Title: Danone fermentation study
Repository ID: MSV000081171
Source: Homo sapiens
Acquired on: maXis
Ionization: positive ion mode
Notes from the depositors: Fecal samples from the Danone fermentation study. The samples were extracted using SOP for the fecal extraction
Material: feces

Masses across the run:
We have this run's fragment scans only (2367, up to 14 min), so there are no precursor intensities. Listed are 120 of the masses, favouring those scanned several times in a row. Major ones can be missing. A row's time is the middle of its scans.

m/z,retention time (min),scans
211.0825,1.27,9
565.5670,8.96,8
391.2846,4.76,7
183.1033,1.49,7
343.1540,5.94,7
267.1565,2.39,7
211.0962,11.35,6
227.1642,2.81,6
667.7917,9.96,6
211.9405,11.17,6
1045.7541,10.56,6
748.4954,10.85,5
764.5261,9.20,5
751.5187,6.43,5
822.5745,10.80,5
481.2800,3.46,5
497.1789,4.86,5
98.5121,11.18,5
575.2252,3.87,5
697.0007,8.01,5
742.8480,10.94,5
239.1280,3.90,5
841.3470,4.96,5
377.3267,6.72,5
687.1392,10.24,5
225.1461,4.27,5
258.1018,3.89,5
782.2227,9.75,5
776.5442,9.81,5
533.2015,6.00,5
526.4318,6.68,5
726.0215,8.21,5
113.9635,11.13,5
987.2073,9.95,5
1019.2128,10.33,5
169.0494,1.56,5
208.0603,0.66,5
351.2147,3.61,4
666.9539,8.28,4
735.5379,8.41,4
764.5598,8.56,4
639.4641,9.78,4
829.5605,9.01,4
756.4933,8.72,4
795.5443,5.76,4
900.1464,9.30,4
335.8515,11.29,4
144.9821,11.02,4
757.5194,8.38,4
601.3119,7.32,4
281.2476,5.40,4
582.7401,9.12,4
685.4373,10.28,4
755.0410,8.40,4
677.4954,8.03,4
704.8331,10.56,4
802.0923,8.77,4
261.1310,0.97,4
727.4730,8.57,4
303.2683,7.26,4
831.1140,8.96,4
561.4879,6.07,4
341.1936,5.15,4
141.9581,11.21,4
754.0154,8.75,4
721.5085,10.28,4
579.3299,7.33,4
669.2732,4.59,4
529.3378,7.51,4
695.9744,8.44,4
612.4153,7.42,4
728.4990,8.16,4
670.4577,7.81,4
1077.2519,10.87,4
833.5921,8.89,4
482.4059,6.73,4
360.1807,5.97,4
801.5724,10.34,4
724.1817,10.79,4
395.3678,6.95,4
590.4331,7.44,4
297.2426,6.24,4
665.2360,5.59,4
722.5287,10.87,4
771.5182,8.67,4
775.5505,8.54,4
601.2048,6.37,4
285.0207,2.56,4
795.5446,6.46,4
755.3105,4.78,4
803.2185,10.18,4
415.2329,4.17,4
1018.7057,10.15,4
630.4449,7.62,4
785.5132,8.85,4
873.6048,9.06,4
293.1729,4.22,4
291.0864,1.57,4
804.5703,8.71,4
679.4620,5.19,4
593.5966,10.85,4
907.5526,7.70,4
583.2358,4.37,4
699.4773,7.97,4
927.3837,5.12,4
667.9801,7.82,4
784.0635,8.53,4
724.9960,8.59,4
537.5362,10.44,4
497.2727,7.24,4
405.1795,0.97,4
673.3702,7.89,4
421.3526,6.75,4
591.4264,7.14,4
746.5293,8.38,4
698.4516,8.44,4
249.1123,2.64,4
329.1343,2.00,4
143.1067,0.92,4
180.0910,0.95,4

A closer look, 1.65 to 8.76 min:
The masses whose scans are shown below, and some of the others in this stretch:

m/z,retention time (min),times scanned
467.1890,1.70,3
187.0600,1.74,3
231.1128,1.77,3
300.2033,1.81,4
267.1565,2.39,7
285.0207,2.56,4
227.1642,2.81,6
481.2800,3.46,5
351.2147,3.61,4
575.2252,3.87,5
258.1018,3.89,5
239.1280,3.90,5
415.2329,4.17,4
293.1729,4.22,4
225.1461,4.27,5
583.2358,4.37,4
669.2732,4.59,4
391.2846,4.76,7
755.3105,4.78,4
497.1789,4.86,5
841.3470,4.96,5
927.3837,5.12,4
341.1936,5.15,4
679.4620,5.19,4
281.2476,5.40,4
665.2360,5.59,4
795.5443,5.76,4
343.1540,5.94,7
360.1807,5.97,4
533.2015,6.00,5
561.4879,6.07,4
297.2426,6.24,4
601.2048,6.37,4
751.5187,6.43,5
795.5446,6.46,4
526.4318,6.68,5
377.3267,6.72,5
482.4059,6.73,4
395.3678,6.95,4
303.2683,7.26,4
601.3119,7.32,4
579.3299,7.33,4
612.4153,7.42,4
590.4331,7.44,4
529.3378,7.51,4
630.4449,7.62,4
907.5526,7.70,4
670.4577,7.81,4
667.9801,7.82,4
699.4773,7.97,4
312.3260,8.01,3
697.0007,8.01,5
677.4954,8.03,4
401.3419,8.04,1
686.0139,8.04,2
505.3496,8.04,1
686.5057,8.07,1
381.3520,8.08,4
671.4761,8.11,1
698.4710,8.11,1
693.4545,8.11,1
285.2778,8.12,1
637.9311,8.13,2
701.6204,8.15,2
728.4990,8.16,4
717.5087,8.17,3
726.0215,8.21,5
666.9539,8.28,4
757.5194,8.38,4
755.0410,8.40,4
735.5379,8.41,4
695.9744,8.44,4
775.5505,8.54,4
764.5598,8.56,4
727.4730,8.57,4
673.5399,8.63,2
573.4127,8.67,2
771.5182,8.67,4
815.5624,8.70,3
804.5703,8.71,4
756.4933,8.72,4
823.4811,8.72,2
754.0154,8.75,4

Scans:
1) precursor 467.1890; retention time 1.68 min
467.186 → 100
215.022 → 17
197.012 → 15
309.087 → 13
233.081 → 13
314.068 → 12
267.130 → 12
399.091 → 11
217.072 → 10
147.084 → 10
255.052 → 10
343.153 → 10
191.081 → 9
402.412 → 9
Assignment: Ion formula probably C21H32NaO10+. A better scan would help confirm this.

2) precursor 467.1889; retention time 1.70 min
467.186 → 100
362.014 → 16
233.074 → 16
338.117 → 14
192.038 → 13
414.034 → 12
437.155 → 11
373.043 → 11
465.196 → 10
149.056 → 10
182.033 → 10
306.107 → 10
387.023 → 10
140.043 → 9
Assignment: Ion formula probably C23H27N6O3S+. A better scan would help confirm this.
Assigned peaks: 192.038 = C6H4N6O2+•; 233.074 = C12H13N2OS+; 467.186 = C23H27N6O3S+ precursor

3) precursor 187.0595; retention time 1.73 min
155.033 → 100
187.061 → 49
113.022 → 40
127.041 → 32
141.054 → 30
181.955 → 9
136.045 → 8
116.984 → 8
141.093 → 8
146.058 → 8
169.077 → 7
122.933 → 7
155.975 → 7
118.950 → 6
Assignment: The ion is C8H11O5+. A better scan would help confirm this.

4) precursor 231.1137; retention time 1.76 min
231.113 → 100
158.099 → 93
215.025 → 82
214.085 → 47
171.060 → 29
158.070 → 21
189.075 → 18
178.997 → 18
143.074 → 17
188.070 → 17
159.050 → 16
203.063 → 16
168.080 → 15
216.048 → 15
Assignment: The ion is C13H15N2O2+. A better scan would help confirm this. Much of the strong signal is not assigned to this ion.

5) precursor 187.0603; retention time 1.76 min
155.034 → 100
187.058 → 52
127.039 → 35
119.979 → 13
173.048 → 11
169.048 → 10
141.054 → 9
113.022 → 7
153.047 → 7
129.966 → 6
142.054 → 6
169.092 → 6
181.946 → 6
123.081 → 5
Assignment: Neutral losses: CH4O to 155.034, C2H4O2 to 127.039. Tentative formulas, best first: C8H11O5+, score 0.87. If right, neutral C8H10O5, [M+H]+. Assuming C8H11O5+: assigned ions: 155.034 C7H7O4+, 141.054 C7H9O3+, 127.039 C6H7O3+.

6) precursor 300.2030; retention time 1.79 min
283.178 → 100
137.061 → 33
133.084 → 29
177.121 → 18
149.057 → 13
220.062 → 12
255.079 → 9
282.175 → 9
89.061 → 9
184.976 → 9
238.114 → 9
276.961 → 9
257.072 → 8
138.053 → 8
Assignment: Ion formula probably C12H30NO7+. A better scan would help confirm this.

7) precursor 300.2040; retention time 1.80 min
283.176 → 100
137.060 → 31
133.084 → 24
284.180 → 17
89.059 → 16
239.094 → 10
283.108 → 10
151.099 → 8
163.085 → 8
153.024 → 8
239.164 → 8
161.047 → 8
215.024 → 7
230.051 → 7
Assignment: Fragments with one fitting formula: 89.059 C4H9O2+.

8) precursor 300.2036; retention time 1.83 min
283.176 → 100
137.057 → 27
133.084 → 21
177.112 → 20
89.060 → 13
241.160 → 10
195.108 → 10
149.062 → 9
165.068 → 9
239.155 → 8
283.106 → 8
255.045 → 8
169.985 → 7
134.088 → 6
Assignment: Neutral losses: NH3 to 283.176. Fragments with one fitting formula: 89.060 C4H9O2+.

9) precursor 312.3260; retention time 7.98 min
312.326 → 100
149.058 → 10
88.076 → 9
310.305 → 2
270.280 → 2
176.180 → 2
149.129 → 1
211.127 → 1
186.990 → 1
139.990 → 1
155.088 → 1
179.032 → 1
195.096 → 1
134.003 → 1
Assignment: The ion is C20H42NO+. A better scan would help confirm this.

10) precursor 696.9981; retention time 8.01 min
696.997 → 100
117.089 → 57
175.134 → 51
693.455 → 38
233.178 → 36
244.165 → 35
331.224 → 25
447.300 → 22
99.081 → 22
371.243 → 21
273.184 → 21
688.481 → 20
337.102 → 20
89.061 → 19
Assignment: Fragments with one fitting formula: 99.081 C6H11O+.

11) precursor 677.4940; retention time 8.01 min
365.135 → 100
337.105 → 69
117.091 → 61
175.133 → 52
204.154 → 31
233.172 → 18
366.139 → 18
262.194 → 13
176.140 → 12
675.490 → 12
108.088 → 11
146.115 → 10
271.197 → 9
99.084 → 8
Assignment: Fragments with one fitting formula: 117.091 C6H13O2+.

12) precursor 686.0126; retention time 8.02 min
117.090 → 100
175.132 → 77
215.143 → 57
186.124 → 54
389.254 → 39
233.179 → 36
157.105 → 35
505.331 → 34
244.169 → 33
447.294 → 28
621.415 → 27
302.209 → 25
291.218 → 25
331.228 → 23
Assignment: Unassigned.

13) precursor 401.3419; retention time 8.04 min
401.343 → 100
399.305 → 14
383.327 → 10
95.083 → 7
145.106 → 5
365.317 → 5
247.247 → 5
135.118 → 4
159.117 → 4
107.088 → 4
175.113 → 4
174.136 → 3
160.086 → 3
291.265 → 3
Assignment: The ion is C27H45O2+.

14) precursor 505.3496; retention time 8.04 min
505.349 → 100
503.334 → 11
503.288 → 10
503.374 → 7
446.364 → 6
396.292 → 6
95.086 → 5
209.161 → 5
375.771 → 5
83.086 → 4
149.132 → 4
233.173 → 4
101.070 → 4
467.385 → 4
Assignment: Ion formula probably C28H50NaO6+. A better scan would help confirm this.

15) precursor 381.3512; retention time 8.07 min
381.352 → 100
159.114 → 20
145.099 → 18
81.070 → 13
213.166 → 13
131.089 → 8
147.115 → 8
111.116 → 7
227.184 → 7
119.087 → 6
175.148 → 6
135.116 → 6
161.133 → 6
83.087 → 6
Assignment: Ion formula probably C28H45+.

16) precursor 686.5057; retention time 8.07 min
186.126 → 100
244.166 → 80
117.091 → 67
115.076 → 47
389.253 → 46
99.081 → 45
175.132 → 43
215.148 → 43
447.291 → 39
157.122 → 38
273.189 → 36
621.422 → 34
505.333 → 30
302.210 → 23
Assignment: Fragments with one fitting formula: 117.091 C6H13O2+, 115.076 C6H11O2+, 99.081 C6H11O+.

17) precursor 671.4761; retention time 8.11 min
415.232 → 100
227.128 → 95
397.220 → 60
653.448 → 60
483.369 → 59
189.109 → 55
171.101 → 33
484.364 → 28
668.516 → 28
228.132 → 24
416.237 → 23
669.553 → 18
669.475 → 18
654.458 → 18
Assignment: Ion formula probably C37H67O10+. A better scan would help confirm this.

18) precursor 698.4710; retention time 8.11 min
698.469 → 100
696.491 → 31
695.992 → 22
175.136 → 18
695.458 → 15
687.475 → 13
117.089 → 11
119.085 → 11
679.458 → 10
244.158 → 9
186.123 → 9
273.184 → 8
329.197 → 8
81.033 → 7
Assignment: Fragments with one fitting formula: 119.085 C9H11+.

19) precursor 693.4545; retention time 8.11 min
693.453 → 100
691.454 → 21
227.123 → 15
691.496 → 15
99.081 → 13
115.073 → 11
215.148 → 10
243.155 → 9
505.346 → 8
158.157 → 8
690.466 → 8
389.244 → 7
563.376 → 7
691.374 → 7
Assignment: The ion is C37H66NaO10+. A better scan would help confirm this.

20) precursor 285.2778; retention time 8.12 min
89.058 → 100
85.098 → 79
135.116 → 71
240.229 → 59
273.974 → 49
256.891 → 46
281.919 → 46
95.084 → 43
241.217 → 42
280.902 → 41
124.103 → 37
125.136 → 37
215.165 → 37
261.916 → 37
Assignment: No annotation.

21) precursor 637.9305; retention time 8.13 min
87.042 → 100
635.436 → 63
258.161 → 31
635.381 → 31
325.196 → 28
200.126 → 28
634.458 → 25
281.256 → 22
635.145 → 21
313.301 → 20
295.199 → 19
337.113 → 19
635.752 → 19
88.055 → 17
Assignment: No annotation.

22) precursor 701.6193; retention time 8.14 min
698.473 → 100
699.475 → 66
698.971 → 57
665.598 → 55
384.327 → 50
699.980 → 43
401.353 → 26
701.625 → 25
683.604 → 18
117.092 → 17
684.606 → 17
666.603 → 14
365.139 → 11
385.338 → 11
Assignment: The ion is C44H81N2O4+. A better scan would help confirm this. Much of the strong signal is not assigned to this ion.

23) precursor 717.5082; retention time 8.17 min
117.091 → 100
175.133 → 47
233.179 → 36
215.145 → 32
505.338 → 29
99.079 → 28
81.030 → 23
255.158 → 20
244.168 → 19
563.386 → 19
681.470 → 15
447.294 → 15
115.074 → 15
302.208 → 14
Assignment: Fragments with one fitting formula: 117.091 C6H13O2+.

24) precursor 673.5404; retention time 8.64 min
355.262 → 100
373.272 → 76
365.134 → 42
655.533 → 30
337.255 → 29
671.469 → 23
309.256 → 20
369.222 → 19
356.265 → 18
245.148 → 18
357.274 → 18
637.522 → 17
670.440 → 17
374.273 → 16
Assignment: The ion is C42H73O6+. A better scan would help confirm this.

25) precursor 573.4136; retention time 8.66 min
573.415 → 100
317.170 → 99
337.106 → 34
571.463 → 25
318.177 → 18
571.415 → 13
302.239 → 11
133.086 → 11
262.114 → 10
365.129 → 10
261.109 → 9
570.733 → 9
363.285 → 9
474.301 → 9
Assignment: Ion formula probably C33H58NaO6+. A better scan would help confirm this.

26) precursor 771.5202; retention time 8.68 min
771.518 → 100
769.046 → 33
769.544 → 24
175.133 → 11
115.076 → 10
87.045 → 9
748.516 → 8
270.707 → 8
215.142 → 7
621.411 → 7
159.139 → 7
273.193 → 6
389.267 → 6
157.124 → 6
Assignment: Fragments with one fitting formula: 159.139 C9H19O2+, 115.076 C6H11O2+, 87.045 C4H7O2+.

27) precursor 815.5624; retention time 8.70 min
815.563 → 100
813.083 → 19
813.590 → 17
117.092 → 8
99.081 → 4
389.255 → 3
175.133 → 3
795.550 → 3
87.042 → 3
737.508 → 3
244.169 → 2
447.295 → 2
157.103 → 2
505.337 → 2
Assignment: Fragments with one fitting formula: 99.081 C6H11O+.

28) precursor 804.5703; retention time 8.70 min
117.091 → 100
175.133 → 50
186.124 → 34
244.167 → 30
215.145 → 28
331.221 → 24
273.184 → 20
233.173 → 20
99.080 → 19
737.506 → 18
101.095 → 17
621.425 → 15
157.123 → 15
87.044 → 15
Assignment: Fragments with one fitting formula: 157.123 C9H17O2+, 87.044 C4H7O2+.

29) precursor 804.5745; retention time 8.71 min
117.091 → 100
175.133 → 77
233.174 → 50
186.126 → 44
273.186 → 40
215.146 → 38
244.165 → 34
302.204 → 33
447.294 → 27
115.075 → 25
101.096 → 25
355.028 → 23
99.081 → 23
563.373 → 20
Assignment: Fragments with one fitting formula: 99.081 C6H11O+.

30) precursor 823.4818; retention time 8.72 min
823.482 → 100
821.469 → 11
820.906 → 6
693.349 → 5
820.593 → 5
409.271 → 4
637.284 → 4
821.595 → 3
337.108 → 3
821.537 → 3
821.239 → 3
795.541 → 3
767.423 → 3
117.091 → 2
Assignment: Ion formula probably C42H72NaO14+.

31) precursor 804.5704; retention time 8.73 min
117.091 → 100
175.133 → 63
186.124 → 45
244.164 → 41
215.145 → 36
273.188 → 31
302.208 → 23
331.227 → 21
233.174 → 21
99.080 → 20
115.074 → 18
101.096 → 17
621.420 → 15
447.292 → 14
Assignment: Fragments with one fitting formula: 117.091 C6H13O2+, 101.096 C6H13O+.

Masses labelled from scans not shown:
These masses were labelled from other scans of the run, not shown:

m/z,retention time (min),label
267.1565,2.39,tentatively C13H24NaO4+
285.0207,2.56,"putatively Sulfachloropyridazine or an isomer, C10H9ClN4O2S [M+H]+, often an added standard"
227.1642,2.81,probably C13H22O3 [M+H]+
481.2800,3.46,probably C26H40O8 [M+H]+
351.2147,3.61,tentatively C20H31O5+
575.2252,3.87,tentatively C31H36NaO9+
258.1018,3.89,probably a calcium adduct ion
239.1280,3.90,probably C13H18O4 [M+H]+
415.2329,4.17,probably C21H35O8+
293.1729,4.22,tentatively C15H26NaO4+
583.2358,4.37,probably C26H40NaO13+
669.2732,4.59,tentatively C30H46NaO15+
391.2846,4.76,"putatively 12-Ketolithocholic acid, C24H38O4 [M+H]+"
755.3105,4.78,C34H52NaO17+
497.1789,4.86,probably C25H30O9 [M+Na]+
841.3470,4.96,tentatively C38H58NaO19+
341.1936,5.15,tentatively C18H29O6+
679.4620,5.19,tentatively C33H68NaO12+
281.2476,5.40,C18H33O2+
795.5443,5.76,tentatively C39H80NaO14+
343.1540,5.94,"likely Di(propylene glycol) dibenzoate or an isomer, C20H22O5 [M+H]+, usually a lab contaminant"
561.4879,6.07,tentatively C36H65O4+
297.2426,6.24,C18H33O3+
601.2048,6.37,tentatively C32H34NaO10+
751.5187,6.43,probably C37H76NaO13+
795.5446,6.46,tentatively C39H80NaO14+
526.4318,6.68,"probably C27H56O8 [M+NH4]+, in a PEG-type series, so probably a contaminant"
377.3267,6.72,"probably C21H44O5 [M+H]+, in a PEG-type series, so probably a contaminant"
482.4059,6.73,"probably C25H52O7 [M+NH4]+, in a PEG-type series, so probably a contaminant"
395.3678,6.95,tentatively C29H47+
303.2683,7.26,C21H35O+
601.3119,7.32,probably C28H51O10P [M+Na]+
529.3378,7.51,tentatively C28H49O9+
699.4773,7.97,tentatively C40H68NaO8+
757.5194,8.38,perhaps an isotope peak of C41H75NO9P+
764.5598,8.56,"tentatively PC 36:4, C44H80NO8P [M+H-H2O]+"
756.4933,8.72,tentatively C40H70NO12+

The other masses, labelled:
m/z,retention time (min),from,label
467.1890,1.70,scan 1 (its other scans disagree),tentatively C21H32NaO10+
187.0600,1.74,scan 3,probably C8H11O5+
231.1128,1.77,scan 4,probably C13H15N2O2+ (the spectrum may be mixed)
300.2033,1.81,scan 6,tentatively C12H30NO7+
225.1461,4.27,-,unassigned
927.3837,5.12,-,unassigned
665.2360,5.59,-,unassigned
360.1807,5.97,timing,"probably [M+NH4]+ of the molecule that gives 343.1540 (likely Di(propylene glycol) dibenzoate or an isomer), usually a lab contaminant"
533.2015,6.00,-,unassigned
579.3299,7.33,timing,probably [M+H]+ of the molecule that gives 601.3119 (C28H51O10P)
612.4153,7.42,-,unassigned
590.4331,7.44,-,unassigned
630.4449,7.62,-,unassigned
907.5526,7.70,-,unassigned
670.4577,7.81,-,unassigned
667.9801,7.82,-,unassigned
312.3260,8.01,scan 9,probably C20H42NO+
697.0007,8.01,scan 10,unassigned
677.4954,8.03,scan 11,unassigned
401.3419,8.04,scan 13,probably C27H45O2+
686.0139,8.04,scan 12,unassigned
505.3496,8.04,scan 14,tentatively C28H50NaO6+
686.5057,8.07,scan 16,unassigned
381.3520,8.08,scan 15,tentatively C28H45+
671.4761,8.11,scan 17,tentatively C37H67O10+
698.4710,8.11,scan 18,unassigned
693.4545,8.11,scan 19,probably C37H66NaO10+
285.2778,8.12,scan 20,unassigned
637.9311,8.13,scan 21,unassigned
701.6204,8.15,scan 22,probably C44H81N2O4+ (the spectrum may be mixed)
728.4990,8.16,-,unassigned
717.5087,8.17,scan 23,unassigned
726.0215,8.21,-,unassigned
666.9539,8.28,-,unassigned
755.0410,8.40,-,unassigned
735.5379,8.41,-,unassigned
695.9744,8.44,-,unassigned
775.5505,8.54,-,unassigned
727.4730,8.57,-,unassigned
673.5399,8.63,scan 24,probably C42H73O6+
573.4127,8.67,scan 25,tentatively C33H58NaO6+
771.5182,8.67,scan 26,unassigned
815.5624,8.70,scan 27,unassigned
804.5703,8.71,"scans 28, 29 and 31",unassigned
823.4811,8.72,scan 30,tentatively C42H72NaO14+
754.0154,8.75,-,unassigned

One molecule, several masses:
- At 5.94 min, 2 masses probably come from one molecule, likely Di(propylene glycol) dibenzoate or an isomer (C20H22O5), usually a lab contaminant: 343.1540 [M+H]+ and 360.1807 [M+NH4]+.
- At 7.32 min, 2 masses probably come from one molecule, C28H51O10P: 601.3119 [M+Na]+ and 579.3299 [M+H]+.